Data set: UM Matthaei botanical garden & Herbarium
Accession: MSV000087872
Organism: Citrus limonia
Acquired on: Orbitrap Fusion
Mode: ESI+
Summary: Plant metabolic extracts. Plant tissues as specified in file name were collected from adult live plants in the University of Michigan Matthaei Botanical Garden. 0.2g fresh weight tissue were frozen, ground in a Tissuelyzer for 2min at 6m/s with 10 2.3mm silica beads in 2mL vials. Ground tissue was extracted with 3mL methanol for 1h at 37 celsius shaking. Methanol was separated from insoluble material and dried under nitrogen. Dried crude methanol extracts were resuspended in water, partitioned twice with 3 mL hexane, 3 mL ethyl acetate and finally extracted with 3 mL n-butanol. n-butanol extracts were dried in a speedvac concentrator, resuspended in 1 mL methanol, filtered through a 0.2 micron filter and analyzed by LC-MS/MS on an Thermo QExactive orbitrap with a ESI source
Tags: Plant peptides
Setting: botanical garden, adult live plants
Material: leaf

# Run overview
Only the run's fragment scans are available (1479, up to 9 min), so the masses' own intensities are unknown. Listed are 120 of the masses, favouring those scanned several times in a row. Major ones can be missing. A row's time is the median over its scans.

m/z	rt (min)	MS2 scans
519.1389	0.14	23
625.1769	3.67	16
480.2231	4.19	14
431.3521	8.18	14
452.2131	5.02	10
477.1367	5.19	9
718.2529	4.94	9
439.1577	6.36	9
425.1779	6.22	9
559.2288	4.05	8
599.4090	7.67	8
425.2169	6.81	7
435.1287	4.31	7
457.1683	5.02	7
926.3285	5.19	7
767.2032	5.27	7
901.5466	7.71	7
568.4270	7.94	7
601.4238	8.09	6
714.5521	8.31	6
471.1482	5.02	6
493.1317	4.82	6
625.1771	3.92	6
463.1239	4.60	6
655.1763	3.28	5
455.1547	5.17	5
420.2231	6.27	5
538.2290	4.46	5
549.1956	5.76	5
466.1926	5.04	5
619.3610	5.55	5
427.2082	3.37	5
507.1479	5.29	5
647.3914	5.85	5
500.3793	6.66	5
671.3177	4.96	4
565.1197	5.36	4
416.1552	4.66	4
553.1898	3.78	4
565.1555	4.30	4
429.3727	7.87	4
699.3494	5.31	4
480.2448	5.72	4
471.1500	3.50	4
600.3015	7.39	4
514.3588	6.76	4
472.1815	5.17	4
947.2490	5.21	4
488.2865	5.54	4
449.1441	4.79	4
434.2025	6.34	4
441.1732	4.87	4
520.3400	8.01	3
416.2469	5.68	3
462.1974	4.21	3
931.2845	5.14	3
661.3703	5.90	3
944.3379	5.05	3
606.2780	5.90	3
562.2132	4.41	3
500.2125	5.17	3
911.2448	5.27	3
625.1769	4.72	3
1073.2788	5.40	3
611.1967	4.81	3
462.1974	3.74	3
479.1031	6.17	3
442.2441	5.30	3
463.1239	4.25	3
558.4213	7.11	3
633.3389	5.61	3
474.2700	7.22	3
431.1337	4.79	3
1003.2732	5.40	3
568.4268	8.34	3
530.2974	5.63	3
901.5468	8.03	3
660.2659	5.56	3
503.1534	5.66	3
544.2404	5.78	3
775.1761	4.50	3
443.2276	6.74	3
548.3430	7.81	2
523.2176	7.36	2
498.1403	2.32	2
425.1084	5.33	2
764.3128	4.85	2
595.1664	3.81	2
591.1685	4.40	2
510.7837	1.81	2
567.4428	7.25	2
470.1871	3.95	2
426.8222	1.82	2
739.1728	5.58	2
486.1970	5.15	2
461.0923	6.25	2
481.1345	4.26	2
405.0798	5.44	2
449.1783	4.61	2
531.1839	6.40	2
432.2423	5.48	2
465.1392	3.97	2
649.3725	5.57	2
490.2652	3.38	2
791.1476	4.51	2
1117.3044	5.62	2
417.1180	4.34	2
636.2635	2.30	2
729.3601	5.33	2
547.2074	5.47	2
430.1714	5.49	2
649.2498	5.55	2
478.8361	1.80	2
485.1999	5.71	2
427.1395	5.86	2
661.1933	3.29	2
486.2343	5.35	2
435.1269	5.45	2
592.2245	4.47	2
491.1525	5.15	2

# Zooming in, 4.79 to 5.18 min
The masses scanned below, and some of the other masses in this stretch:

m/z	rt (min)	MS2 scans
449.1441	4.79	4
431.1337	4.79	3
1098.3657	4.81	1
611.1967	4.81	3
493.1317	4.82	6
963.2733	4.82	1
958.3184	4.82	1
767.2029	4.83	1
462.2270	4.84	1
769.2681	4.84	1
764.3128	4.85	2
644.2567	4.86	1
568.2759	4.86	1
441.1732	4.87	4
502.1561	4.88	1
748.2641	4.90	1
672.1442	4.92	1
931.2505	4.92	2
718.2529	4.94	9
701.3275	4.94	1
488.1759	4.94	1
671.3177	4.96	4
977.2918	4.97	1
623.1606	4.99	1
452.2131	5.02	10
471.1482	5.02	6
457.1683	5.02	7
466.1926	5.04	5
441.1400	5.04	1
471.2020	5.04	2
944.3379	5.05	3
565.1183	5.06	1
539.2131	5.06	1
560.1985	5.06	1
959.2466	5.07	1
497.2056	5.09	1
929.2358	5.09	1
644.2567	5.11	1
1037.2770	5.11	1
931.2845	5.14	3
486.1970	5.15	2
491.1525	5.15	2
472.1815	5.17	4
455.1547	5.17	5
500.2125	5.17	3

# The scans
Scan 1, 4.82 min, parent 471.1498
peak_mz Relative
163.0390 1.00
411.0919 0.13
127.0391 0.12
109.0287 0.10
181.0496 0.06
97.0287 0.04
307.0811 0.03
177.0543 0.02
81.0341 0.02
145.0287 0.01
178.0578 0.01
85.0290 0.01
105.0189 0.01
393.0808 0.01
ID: Composition C21H27O12+; not identified further. Confidence 1.00. Class: Cinnamic acids and derivatives.
Assigned peaks: 411.0919: C18H19O11+ (C3H8O lost) | 181.0496: C9H9O4+ | 163.0390: C9H7O3+ | 127.0391: C6H7O3+ | 109.0287: C6H5O2+

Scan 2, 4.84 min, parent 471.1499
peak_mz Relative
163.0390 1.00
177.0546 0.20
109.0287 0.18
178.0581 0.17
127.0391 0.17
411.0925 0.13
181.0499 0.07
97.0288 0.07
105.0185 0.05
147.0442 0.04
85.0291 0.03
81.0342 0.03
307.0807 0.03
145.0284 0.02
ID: Ion C21H27O12+, likely [M+H]+ of C21H26O12; structure open. Confidence 0.96.
Assigned peaks: 411.0925: C18H19O11+ (C3H8O lost) | 181.0499: C9H9O4+ | 177.0546: C10H9O3+ | 163.0390: C9H7O3+ | 127.0391: C6H7O3+ | 109.0287: C6H5O2+ | 105.0185: C3H5O4+ | 97.0288: C5H5O2+

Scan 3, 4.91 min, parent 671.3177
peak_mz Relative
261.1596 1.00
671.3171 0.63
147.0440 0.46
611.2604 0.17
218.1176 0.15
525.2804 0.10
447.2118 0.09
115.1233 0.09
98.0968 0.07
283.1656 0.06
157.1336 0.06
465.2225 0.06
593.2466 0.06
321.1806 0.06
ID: Ion formula probably C35H47N2O11+. This ion alone may not settle the call. Confidence 0.66.
Assigned peaks: 671.3171: precursor | 611.2604: C32H39N2O10+ (C3H8O lost) | 525.2804: C26H41N2O9+ | 465.2225: C23H33N2O8+ | 447.2118: C23H31N2O7+ | 321.1806: C17H25N2O4+ | 283.1656: C14H23N2O4+ | 261.1596: C15H21N2O2+ | 218.1176: C13H16NO2+ | 157.1336: C8H17N2O+ | 147.0440: C9H7O2+ | 115.1233: C6H15N2+ | 98.0968: C6H12N+

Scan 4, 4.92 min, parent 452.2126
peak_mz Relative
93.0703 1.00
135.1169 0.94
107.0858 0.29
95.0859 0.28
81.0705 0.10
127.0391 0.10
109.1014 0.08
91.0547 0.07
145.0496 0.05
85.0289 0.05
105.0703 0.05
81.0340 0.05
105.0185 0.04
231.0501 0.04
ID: Ion C19H34NO11+, likely [M+NH4]+ of C19H30O11; structure open. Confidence 0.98.
Assigned peaks: 231.0501: C9H11O7+ | 145.0496: C6H9O4+ | 135.1169: C10H15+ | 127.0391: C6H7O3+ | 109.1014: C8H13+ | 107.0858: C8H11+ | 105.0703: C8H9+ | 105.0185: C3H5O4+ | 95.0859: C7H11+ | 93.0703: C7H9+ | 91.0547: C7H7+ | 85.0289: C4H5O2+ | 81.0705: C6H9+ | 81.0340: C5H5O+

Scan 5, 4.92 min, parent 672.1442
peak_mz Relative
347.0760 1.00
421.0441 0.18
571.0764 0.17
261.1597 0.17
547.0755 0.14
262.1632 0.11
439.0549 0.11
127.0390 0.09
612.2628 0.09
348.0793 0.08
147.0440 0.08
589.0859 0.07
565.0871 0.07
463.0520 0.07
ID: Low-mass fragments fit 127.0390 C6H7O3+. Ranked ion formulas (unconfirmed): C31H27N3NaO13+ 0.09. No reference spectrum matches.

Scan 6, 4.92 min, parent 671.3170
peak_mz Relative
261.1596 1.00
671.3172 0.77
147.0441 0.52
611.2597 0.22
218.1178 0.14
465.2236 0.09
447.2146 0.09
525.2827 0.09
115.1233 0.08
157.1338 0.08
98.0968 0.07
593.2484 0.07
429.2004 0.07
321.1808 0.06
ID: Ion formula probably C35H47N2O11+. This ion alone may not settle the call. Confidence 0.62.
Assigned peaks: 671.3172: precursor | 611.2597: C32H39N2O10+ (C3H8O lost) | 593.2484: C32H37N2O9+ | 525.2827: C26H41N2O9+ | 465.2236: C23H33N2O8+ | 447.2146: C23H31N2O7+ | 321.1808: C17H25N2O4+ | 261.1596: C15H21N2O2+ | 218.1178: C13H16NO2+ | 157.1338: C8H17N2O+ | 147.0441: C9H7O2+ | 115.1233: C6H15N2+ | 98.0968: C6H12N+

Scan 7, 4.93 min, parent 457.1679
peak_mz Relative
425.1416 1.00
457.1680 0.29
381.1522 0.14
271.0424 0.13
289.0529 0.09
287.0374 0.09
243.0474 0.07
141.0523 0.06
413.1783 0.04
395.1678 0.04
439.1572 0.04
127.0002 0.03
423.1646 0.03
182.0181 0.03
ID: Elutes with scan 4, and the two masses fit one molecule, C19H30O11, as [M+NH4]+ there and [M+Na]+ here. That would make the ion C19H30NaO11+.
Assigned peaks: 457.1680: precursor | 439.1572: C19H28NaO10+ (H2O lost) | 425.1416: C18H26NaO10+ (CH4O lost) | 413.1783: C18H30NaO9+ (CO2 lost) | 395.1678: C18H28NaO8+ (CH2O3 lost) | 381.1522: C17H26NaO8+ (C2H4O3 lost) | 289.0529: C9H14NaO9+ | 287.0374: C9H12NaO9+ | 271.0424: C9H12NaO8+ | 243.0474: C8H12NaO7+ | 141.0523: C5H10NaO3+

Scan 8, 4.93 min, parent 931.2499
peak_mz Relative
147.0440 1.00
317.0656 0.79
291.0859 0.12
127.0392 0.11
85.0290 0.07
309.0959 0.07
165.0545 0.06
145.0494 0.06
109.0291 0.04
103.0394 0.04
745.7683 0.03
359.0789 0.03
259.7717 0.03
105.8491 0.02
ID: Ion C43H47O23+, likely [M+H]+ of C43H46O23; structure open. Confidence 0.90.
Assigned peaks: 317.0656: C16H13O7+ | 291.0859: C15H15O6+ | 165.0545: C9H9O3+ | 147.0440: C9H7O2+ | 145.0494: C6H9O4+ | 127.0392: C6H7O3+ | 109.0291: C6H5O2+ | 103.0394: C4H7O3+ | 85.0290: C4H5O2+

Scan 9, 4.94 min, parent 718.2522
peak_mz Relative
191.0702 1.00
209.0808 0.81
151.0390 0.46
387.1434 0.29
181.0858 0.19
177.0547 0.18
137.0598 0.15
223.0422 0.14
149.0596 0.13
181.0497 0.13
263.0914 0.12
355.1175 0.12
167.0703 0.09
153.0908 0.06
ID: Ranked ion formulas (unconfirmed): C29H45NNaO18+ 0.37. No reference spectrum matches.

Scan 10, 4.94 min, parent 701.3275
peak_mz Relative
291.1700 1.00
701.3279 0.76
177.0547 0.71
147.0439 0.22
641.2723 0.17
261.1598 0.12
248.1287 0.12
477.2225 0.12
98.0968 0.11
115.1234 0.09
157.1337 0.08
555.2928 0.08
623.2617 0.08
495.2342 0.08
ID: Low-mass fragments fit 157.1337 C8H17N2O+, 115.1234 C6H15N2+, 98.0968 C6H12N+. Ranked ion formulas (unconfirmed): C36H49N2O12+ 0.11. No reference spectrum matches.

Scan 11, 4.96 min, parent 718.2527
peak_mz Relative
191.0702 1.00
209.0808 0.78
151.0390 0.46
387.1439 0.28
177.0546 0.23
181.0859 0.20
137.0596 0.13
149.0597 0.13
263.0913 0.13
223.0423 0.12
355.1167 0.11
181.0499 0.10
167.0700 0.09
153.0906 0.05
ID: Ranked ion formulas (unconfirmed): C29H45NNaO18+ 0.57. Top candidate: [M+Na]+ of C29H45NO18. Assuming C29H45NNaO18+: fragments: 387.1439 C21H23O7+, 355.1167 C18H20NaO6+, 263.0913 C14H15O5+, 223.0423 C5H12NaO8+, 209.0808 C11H13O4+, 191.0702 C11H11O3+, 181.0859 C10H13O3+, 181.0499 C9H9O4+, 177.0546 C10H9O3+, 167.0700 C9H11O3+, 153.0906 C9H13O2+, 151.0390 C8H7O3+, 149.0597 C9H9O2+, 137.0596 C8H9O2+. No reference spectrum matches.

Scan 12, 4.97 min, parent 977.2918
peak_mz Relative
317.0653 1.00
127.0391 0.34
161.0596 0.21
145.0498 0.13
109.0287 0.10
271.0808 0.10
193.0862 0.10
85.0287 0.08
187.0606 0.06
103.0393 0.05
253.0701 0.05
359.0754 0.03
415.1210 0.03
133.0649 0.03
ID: Low-mass fragments fit 145.0498 C6H9O4+, 127.0391 C6H7O3+, 109.0287 C6H5O2+, 85.0287 C4H5O2+. No confident formula. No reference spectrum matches.

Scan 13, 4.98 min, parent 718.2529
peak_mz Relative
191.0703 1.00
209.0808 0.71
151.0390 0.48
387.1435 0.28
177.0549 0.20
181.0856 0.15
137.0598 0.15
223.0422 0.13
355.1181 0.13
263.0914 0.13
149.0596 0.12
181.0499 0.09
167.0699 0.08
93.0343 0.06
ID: Ranked ion formulas (unconfirmed): C24H49NO21P+ 0.15. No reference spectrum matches.

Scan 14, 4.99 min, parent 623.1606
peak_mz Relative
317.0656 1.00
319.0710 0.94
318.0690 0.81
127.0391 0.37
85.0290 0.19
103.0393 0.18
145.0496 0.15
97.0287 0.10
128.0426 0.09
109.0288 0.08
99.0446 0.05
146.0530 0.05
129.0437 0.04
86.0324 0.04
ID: [M+H]+ of C28H30O16; a weak lead is COc1cc(-c2oc3cc(O)cc(O)c3c(=O)c2OC2OC(COC(=O)CC(C)(O)CC(=O)O)C(O)C(O)C2O)ccc1O or something close to it. Confidence 0.52.
Assigned peaks: 317.0656: C16H13O7+ | 145.0496: C6H9O4+ | 127.0391: C6H7O3+ | 109.0288: C6H5O2+ | 103.0393: C4H7O3+ | 99.0446: C5H7O2+ | 97.0287: C5H5O2+ | 85.0290: C4H5O2+

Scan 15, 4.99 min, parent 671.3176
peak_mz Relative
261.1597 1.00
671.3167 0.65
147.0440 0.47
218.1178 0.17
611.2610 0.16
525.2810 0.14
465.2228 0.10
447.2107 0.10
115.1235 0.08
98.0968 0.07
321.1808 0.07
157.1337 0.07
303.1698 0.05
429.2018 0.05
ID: Low-mass fragments fit 157.1337 C8H17N2O+, 115.1235 C6H15N2+, 98.0968 C6H12N+. Ranked ion formulas (unconfirmed): C35H47N2O11+ 0.27. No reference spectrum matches.

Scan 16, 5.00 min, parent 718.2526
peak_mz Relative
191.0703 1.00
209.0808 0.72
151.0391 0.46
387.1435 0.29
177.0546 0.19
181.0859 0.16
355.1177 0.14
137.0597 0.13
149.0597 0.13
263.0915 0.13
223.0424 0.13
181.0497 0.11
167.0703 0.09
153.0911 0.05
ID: Ranked ion formulas (unconfirmed): C29H45NNaO18+ 0.51. Top candidate: [M+Na]+ of C29H45NO18. Assuming C29H45NNaO18+: fragments: 387.1435 C21H23O7+, 355.1177 C20H19O6+, 263.0915 C14H15O5+, 223.0424 C5H12NaO8+, 209.0808 C11H13O4+, 191.0703 C11H11O3+, 181.0859 C10H13O3+, 181.0497 C9H9O4+, 177.0546 C10H9O3+, 167.0703 C9H11O3+, 153.0911 C9H13O2+, 151.0391 C8H7O3+, 149.0597 C9H9O2+, 137.0597 C8H9O2+. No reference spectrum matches.

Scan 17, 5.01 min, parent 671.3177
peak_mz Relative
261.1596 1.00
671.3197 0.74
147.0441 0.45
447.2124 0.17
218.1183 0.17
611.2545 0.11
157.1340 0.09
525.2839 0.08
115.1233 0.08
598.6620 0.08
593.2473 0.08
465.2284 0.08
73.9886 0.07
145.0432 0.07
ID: Low-mass fragments fit 157.1340 C8H17N2O+, 115.1233 C6H15N2+. No confident formula. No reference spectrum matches.

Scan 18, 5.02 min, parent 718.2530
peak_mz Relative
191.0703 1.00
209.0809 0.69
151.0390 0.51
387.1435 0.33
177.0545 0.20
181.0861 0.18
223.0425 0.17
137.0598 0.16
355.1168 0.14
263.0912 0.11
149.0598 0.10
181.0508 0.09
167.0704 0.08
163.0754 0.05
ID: Ranked ion formulas (unconfirmed): C29H45NNaO18+ 0.24. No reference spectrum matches.

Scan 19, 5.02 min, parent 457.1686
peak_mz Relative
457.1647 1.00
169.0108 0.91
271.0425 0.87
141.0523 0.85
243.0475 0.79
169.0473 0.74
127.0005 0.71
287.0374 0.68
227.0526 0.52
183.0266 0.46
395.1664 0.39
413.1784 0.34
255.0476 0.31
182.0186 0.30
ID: Comes out with scan 4, and together they fit one molecule, C19H30O11, as [M+NH4]+ there and [M+Na]+ here. From this scan alone: Mass differences fit CO2 to 413.1784. Ranked ion formulas (unconfirmed): C19H30NaO11+ 0.60. Top candidate: [M+Na]+ of C19H30O11. Assuming C19H30NaO11+: fragment formulas: 413.1784 C18H30NaO9+, 287.0374 C9H12NaO9+, 271.0425 C9H12NaO8+, 255.0476 C9H12NaO7+, 243.0475 C8H12NaO7+, 227.0526 C8H12NaO6+, 183.0266 C6H8NaO5+, 169.0473 C6H10NaO4+, 169.0108 C5H6NaO5+, 141.0523 C5H10NaO3+, 127.0005 C3H4NaO4+. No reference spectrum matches.

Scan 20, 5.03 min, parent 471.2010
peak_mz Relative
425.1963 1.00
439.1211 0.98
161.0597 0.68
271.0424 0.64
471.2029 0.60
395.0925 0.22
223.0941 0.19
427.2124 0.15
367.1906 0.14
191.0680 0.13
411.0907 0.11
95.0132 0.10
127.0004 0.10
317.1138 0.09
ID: [M+H]+ of C26H30O8; best candidate, uncertain: Limonin, CC1(C)OC2CC(=O)OCC23C1CC(=O)C1(C)C3CCC2(C)C(c3ccoc3)OC(=O)C3OC321.

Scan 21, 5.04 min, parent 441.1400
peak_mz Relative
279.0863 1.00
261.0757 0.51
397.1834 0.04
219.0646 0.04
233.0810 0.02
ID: Ion formula probably C20H25O11+. Confidence 0.81.
Assigned peaks: 279.0863: C14H15O6+ | 261.0757: C14H13O5+

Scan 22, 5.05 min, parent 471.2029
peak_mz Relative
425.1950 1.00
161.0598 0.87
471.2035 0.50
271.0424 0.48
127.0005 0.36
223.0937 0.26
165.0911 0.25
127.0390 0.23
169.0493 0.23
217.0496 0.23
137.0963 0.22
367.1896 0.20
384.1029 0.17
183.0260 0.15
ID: Ion formula probably C26H31O8+.

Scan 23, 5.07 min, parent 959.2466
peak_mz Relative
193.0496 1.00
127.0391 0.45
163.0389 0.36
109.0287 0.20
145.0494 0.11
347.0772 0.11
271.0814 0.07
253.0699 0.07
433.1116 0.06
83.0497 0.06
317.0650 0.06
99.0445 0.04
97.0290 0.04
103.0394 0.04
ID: Ion formula probably C44H47O24+. Confidence 0.55.
Assigned peaks: 347.0772: C17H15O8+ | 317.0650: C16H13O7+ | 271.0814: C12H15O7+ | 193.0496: C10H9O4+ | 163.0389: C9H7O3+ | 145.0494: C6H9O4+ | 127.0391: C6H7O3+ | 109.0287: C6H5O2+ | 99.0445: C5H7O2+ | 97.0290: C5H5O2+ | 83.0497: C5H7O+

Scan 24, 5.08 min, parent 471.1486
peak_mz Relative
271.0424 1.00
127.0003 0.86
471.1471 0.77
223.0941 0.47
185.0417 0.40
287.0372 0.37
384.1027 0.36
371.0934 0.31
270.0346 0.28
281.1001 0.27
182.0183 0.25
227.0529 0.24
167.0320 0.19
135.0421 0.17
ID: Ion C19H28NaO12+, likely [M+Na]+ of C19H28O12; structure open. Confidence 0.80.
Assigned peaks: 471.1471: precursor | 384.1027: C15H21NaO10+• | 287.0372: C9H12NaO9+ | 281.1001: C12H18NaO6+ | 271.0424: C9H12NaO8+ | 270.0346: C9H11NaO8+• | 227.0529: C8H12NaO6+ | 223.0941: C10H16NaO4+ | 185.0417: C6H10NaO5+ | 167.0320: C6H8NaO4+ | 135.0421: C6H8NaO2+ | 127.0003: C3H4NaO4+

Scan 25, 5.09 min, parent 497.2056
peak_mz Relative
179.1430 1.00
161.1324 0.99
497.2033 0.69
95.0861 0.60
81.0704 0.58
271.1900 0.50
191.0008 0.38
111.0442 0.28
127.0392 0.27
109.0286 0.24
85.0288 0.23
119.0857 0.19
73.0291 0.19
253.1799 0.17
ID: Low-mass fragments fit 161.1324 C12H17+, 127.0392 C6H7O3+, 119.0857 C9H11+, 111.0442 C6H7O2+, 109.0286 C6H5O2+, 95.0861 C7H11+, 85.0288 C4H5O2+, 81.0704 C6H9+. Ranked ion formulas (unconfirmed): C21H37O11S+ 0.13. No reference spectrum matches.

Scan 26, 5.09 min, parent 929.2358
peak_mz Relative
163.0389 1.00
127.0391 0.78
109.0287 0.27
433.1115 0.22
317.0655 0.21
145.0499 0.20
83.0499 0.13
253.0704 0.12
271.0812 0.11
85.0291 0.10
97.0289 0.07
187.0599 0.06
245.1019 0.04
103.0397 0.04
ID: Ion formula probably C43H45O23+. Confidence 0.76.
Assigned peaks: 317.0655: C16H13O7+ | 271.0812: C12H15O7+ | 253.0704: C12H13O6+ | 245.1019: C11H17O6+ | 187.0599: C8H11O5+ | 163.0389: C9H7O3+ | 145.0499: C6H9O4+ | 127.0391: C6H7O3+ | 109.0287: C6H5O2+ | 103.0397: C4H7O3+ | 97.0289: C5H5O2+ | 85.0291: C4H5O2+ | 83.0499: C5H7O+

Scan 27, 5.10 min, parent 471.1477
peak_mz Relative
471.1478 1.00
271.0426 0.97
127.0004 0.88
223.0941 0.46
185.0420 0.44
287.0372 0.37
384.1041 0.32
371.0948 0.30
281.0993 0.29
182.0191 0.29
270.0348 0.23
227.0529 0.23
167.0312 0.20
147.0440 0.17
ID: Ion C19H28NaO12+, likely [M+Na]+ of C19H28O12; structure open. Confidence 0.80.
Assigned peaks: 471.1478: precursor | 384.1041: C15H21NaO10+• | 371.0948: C14H20NaO10+ | 287.0372: C9H12NaO9+ | 281.0993: C12H18NaO6+ | 271.0426: C9H12NaO8+ | 270.0348: C9H11NaO8+• | 227.0529: C8H12NaO6+ | 223.0941: C10H16NaO4+ | 185.0420: C6H10NaO5+ | 167.0312: C6H8NaO4+ | 147.0440: C9H7O2+ | 127.0004: C3H4NaO4+

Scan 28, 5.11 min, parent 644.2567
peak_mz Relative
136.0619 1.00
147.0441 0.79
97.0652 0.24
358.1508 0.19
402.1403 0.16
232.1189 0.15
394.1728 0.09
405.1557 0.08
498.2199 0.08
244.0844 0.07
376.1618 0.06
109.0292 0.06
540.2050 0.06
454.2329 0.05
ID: Ion C29H42NO15+, likely [M+NH4]+ of C29H38O15; structure open. This scan alone may not settle the call. Confidence 0.78.
Candidates for C29H38O15 [M+NH4]+, with the chance of each: COc1cc(C(=O)OCC2(O)COC(OCC3OC(OCCc4ccc(O)cc4)C(O)C(O)C3O)C2O)cc(OC)c1OC (17%) | not listed (83%)
Assigned peaks: 498.2199: C20H36NO13+ | 405.1557: C21H25O8+ | 402.1403: C17H24NO10+ | 376.1618: C16H26NO9+ | 358.1508: C16H24NO8+ | 232.1189: C10H18NO5+ | 147.0441: C9H7O2+ | 109.0292: C6H5O2+ | 97.0652: C6H9O+

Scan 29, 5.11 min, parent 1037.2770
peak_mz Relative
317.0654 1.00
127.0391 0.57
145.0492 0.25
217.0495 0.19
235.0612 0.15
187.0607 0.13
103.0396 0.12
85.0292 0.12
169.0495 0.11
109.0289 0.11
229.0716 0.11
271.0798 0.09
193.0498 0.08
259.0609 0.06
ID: Low-mass fragments fit 127.0391 C6H7O3+, 109.0289 C6H5O2+, 103.0396 C4H7O3+. No confident formula. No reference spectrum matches.

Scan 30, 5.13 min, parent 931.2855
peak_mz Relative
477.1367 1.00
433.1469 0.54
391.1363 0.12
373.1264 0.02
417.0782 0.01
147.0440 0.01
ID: Ion formula probably C44H51O22+. This scan alone may not settle the call.

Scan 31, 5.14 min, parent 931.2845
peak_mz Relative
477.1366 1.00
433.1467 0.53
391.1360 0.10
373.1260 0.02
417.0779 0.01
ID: Ion formula probably C44H51O22+. This scan alone may not settle the call.

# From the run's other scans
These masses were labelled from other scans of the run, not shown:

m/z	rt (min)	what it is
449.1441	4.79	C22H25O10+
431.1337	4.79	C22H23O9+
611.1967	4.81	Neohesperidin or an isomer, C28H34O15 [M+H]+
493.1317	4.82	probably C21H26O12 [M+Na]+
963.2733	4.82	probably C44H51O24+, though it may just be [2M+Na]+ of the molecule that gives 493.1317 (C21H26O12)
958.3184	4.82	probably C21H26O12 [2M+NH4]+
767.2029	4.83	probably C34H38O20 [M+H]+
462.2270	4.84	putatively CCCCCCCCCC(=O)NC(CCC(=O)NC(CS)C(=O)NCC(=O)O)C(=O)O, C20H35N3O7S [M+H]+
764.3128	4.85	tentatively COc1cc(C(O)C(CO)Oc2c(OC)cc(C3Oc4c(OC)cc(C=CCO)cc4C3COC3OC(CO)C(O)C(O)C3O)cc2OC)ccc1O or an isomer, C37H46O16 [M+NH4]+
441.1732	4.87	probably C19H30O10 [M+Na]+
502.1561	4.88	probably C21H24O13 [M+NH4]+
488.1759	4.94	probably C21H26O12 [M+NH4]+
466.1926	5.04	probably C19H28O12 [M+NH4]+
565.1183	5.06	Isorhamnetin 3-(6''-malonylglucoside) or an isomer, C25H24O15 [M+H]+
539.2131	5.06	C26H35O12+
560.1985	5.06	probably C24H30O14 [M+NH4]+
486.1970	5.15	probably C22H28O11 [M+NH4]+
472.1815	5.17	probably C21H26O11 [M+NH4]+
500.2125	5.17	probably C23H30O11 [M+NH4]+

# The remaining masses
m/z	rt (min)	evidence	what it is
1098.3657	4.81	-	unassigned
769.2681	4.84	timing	probably [M+Na]+ of the molecule that gives 764.3128 (C37H46O16)
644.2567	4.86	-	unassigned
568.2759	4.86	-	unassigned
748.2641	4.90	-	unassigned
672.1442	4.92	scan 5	unassigned
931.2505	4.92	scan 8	probably C43H46O23 [M+H]+
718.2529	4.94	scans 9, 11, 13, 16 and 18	unassigned
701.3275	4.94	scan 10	unassigned
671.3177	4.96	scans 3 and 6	tentatively C35H47N2O11+
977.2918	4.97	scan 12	unassigned
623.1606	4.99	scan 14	tentatively COc1cc(-c2oc3cc(O)cc(O)c3c(=O)c2OC2OC(COC(=O)CC(C)(O)CC(=O)O)C(O)C(O)C2O)ccc1O or an isomer, C28H30O16 [M+H]+
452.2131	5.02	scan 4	probably C19H30O11 [M+NH4]+
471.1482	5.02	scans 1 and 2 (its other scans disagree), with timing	probably C21H26O12 [M+H]+, though it may just be [M+Na]+ of the molecule that gives 466.1926 (C19H28O12)
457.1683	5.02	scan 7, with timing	probably [M+Na]+ of the molecule that gives 452.2131 (C19H30O11)
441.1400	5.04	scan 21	tentatively C20H25O11+
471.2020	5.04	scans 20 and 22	tentatively Limonin, C26H30O8 [M+H]+
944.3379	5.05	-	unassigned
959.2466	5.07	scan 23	tentatively C44H47O24+
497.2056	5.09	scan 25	unassigned
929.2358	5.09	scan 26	tentatively C43H45O23+
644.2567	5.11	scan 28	probably C29H38O15 [M+NH4]+
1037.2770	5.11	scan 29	unassigned
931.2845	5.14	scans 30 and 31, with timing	tentatively C44H51O22+, though it may just be [2M+Na]+ of the molecule that gives 472.1815 (C21H26O11)
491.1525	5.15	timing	probably [M+Na]+ of the molecule that gives 486.1970 (C22H28O11)
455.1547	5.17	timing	probably [M+H]+ of the molecule that gives 472.1815 (C21H26O11)

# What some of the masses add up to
- At 4.85 min, 2 masses probably come from one molecule, tentatively COc1cc(C(O)C(CO)Oc2c(OC)cc(C3Oc4c(OC)cc(C=CCO)cc4C3COC3OC(CO)C(O)C(O)C3O)cc2OC)ccc1O or an isomer (C37H46O16): 764.3128 [M+NH4]+ and 769.2681 [M+Na]+.
- At 5.02 min, 2 masses probably come from one molecule, C19H30O11: 452.2131 [M+NH4]+ and 457.1683 [M+Na]+.
- At 5.15 min, 2 masses probably come from one molecule, C22H28O11: 486.1970 [M+NH4]+ and 491.1525 [M+Na]+.
- At 5.17 min, 2 masses probably come from one molecule, C21H26O11: 472.1815 [M+NH4]+ and 455.1547 [M+H]+.